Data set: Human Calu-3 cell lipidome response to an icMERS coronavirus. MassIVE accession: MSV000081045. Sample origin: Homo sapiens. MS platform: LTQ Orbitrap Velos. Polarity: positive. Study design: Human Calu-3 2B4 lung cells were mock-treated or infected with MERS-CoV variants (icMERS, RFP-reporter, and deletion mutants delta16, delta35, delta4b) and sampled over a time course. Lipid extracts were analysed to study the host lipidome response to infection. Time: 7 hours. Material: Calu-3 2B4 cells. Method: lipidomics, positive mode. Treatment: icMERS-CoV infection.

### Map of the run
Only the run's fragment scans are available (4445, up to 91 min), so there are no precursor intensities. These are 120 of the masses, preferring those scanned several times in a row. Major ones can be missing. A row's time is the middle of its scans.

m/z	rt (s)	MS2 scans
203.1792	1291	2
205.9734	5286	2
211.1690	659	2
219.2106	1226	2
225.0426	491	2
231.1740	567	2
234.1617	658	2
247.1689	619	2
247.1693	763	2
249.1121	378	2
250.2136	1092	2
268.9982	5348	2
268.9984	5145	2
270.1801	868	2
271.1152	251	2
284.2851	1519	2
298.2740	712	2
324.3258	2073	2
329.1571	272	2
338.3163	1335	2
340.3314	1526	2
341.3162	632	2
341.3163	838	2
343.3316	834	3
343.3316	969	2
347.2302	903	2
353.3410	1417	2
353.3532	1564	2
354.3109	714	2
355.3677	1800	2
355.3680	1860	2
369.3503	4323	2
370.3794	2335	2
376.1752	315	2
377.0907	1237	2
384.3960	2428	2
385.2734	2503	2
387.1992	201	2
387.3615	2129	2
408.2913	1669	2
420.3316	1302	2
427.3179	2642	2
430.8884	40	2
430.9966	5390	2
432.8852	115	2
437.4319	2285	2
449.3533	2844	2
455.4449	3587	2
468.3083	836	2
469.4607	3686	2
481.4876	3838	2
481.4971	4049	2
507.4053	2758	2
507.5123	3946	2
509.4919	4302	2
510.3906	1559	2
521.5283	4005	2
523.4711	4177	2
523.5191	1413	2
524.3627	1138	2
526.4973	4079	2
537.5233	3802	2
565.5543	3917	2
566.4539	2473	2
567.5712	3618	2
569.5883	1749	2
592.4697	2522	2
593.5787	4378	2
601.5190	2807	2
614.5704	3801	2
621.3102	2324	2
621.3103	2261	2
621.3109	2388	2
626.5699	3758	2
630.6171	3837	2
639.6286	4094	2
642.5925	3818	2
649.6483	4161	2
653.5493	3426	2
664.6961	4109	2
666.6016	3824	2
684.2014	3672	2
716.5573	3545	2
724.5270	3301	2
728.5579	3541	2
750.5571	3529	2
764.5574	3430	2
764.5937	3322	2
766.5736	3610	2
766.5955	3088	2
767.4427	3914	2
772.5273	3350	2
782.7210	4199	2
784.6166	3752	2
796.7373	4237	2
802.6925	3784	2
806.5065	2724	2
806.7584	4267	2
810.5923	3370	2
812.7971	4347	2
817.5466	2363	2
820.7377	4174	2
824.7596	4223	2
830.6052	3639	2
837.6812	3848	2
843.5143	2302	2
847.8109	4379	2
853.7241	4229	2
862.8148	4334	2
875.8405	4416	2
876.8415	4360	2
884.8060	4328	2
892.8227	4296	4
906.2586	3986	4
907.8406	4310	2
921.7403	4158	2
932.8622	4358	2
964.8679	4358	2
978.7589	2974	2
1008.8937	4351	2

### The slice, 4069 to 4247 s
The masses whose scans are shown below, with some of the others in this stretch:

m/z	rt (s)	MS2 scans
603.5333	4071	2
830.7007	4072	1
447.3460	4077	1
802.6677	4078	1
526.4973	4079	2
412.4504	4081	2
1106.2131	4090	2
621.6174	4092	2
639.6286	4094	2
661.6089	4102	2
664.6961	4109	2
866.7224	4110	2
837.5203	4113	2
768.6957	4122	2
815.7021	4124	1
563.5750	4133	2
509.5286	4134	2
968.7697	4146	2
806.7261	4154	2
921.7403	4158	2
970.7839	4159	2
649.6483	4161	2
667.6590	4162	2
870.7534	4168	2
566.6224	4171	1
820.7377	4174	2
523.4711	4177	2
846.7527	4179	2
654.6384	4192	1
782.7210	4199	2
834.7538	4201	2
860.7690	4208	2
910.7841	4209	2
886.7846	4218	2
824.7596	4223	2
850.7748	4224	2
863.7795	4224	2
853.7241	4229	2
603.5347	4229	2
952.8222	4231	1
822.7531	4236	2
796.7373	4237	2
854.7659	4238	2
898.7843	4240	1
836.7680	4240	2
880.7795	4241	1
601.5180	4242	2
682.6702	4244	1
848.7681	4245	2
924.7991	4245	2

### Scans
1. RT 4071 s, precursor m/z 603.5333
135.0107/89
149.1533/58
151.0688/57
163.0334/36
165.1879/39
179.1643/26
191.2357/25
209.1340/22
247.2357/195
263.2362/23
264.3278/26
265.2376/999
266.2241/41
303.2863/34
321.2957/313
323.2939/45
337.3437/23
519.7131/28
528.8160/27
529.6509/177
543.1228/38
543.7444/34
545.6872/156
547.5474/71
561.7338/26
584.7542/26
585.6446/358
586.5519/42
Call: Tentative composition C39H71O4+.

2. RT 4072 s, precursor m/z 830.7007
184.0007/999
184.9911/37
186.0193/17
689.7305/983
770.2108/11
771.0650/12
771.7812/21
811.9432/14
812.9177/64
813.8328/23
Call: Tentative composition C48H97NO7P+. A better scan would help confirm this. Estimated probability 0.66.
Peak assignments:
- 184.0007 C3H7NO6P+

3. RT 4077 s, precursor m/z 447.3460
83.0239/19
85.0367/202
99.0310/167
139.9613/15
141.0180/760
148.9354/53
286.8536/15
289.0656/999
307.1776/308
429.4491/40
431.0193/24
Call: Tentative composition C28H47O4+. A better scan would help confirm this. Much of the strong signal is not assigned to this ion.

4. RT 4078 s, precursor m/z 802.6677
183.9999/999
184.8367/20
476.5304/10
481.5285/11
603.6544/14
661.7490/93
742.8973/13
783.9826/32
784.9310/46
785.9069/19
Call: Likely the lipid PC O-38:1 (C46H92NO7P, [M+H]+). A better scan would help confirm this. Estimated probability 0.79.
Peak assignments:
- 183.9999 C3H7NO6P+

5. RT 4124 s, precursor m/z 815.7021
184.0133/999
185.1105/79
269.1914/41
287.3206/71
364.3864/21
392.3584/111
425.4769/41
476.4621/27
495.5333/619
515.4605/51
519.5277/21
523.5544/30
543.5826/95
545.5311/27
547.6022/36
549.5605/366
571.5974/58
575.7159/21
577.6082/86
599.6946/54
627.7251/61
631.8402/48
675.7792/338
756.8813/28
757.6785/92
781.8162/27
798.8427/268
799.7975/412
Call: Tentative composition C47H96N2O6P+. A better scan would help confirm this.

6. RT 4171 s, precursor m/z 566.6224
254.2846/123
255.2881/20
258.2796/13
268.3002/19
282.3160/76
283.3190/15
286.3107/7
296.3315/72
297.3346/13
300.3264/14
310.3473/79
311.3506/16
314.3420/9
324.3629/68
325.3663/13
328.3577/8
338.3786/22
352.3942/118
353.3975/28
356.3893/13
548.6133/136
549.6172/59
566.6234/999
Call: Likely formula C38H79NO ([M+H]+, ion C38H80NO+). Estimated probability 0.95.
Peak assignments:
- 254.2846 C17H36N+
- 258.2796 C16H36NO+
- 268.3002 C18H38N+
- 282.3160 C19H40N+
- 286.3107 C18H40NO+
- 296.3315 C20H42N+
- 300.3264 C19H42NO+
- 310.3473 C21H44N+
- 314.3420 C20H44NO+
- 324.3629 C22H46N+
- 328.3577 C21H46NO+
- 338.3786 C23H48N+
- 352.3942 C24H50N+
- 356.3893 C23H50NO+
- 548.6133 C38H78N+
- 566.6234 C38H80NO+ (precursor)

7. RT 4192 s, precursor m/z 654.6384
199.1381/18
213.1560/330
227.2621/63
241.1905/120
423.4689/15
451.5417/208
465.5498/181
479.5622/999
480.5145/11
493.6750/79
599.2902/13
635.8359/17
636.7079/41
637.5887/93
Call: Tentative composition C41H84NO4+. A better scan would help confirm this.

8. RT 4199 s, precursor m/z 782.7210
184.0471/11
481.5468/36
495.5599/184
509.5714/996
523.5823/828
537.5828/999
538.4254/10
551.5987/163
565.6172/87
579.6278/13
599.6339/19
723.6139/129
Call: Tentative composition C48H96NO6+. Estimated probability 0.79.
Peak assignments:
- 523.5823 C36H75O+

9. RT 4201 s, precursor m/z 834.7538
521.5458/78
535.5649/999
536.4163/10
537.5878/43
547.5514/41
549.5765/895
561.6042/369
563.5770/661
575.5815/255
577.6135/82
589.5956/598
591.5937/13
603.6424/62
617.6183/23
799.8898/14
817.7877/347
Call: Tentative composition C52H100NO6+. A better scan would help confirm this.

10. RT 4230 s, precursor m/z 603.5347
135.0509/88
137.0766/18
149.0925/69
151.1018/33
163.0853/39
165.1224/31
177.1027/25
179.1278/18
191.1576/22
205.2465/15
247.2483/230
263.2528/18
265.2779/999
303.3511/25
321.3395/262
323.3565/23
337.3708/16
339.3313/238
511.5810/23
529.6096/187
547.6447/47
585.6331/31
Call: Tentative composition C39H71O4+.

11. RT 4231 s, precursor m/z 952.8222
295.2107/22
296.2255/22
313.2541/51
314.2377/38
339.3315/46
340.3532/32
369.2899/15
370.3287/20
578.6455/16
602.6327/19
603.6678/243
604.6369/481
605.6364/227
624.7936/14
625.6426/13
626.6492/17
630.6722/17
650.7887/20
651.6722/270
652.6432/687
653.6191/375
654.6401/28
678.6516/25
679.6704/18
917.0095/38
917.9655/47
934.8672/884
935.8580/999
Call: The ion is C61H108NO6+. The selected precursor is its M+2 isotope peak.

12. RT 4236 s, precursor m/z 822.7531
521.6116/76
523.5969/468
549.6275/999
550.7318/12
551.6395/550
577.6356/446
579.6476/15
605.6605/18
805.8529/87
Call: Tentative composition C51H100NO6+.

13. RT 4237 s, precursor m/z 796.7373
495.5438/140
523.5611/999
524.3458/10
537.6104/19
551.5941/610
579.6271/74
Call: Tentative composition C49H98NO6+. A better scan would help confirm this.

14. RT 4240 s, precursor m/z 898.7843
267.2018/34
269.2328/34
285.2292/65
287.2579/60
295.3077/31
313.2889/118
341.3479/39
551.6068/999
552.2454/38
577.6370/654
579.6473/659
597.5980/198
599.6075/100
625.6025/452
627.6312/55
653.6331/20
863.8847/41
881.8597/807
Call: Tentative composition C57H104NO6+. A better scan would help confirm this.

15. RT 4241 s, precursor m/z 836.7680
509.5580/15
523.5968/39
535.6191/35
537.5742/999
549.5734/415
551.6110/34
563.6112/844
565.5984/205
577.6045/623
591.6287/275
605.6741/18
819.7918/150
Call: The ion is C52H102NO6+. A better scan would help confirm this.

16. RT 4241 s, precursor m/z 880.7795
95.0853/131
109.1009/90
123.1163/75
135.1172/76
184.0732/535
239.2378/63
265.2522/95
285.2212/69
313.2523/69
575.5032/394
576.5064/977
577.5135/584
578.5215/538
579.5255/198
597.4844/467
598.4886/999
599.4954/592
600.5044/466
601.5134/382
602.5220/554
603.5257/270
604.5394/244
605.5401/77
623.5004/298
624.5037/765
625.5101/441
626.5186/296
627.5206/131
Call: By mass alone: 135.1172 C10H15+, 123.1163 C9H15+, 109.1009 C8H13+, 95.0853 C7H11+.

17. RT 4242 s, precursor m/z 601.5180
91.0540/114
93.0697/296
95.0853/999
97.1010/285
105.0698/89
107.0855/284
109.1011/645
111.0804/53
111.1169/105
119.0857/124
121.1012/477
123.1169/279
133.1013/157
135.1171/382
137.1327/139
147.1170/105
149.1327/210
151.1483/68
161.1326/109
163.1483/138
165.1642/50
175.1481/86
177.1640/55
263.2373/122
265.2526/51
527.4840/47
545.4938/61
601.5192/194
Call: Tentative composition C39H69O4+. Estimated probability 0.85.
Peak assignments:
- 91.0540 C7H7+
- 93.0697 C7H9+
- 95.0853 C7H11+
- 97.1010 C7H13+
- 105.0698 C8H9+
- 107.0855 C8H11+
- 109.1011 C8H13+
- 111.0804 C7H11O+
- 111.1169 C8H15+
- 119.0857 C9H11+
- 121.1012 C9H13+
- 123.1169 C9H15+
- 133.1013 C10H13+
- 135.1171 C10H15+
- 137.1327 C10H17+
- 147.1170 C11H15+
- 149.1327 C11H17+
- 151.1483 C11H19+
- 161.1326 C12H17+
- 163.1483 C12H19+
- 165.1642 C12H21+
- 175.1481 C13H19+
- 177.1640 C13H21+
- 263.2373 C18H31O+
- 265.2526 C18H33O+
- 527.4840 C36H63O2+
- 545.4938 C36H65O3+
- 601.5192 C39H69O4+ (precursor)

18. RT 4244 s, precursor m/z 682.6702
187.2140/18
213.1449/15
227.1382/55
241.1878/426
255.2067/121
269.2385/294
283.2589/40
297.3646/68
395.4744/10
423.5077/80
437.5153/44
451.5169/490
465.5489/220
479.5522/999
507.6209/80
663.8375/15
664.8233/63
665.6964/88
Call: Tentative composition C43H88NO4+. A better scan would help confirm this. Much of the strong signal is not assigned to this ion.

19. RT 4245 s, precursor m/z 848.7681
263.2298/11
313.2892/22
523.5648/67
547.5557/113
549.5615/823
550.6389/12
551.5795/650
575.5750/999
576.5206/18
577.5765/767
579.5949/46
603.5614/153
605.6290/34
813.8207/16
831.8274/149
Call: Tentative composition C53H102NO6+. Estimated probability 0.61.
Peak assignments:
- 549.5615 C37H73O2+
- 575.5750 C39H75O2+

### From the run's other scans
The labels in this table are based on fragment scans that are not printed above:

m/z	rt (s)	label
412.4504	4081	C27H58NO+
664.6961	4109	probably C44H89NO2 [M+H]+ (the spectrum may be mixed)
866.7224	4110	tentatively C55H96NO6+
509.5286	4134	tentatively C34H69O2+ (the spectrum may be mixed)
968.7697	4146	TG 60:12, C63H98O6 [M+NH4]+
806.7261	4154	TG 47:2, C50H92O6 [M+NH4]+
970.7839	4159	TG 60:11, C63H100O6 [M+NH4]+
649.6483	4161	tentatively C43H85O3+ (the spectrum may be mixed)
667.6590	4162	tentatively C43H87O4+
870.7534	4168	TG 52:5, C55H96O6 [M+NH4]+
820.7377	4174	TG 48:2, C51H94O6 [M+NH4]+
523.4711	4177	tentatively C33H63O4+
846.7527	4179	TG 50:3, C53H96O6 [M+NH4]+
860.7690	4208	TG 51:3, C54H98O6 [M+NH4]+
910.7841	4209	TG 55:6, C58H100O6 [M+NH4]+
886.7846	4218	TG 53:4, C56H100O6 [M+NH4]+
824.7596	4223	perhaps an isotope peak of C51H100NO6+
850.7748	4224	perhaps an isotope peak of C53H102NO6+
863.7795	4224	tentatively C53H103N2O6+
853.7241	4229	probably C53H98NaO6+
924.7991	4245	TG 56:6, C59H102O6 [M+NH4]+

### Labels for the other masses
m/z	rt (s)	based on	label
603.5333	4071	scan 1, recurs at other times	tentatively C39H71O4+ (perhaps background, or a peak's tail)
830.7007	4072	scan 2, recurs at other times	tentatively C48H97NO7P+ (perhaps background, or a peak's tail)
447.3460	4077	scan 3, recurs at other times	tentatively C28H47O4+ (the spectrum may be mixed) (perhaps background, or a peak's tail)
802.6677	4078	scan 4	likely PC O-38:1, C46H92NO7P [M+H]+
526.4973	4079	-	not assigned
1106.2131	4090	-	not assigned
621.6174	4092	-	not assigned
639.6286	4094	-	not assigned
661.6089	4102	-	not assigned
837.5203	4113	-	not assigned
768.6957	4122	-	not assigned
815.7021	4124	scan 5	tentatively C47H96N2O6P+
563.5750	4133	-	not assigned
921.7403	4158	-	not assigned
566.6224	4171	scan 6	probably C38H79NO [M+H]+
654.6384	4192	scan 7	tentatively C41H84NO4+
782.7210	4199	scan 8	tentatively C48H96NO6+
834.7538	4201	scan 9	tentatively C52H100NO6+
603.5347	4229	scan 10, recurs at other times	tentatively C39H71O4+ (perhaps background, or a peak's tail)
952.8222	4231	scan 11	perhaps an isotope peak of C61H108NO6+
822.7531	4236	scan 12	tentatively C51H100NO6+
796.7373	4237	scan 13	tentatively C49H98NO6+
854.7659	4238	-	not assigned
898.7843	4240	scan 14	tentatively C57H104NO6+
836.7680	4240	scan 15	probably C52H102NO6+
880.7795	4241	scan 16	not assigned
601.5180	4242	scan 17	tentatively C39H69O4+
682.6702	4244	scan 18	tentatively C43H88NO4+ (the spectrum may be mixed)
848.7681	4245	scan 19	tentatively C53H102NO6+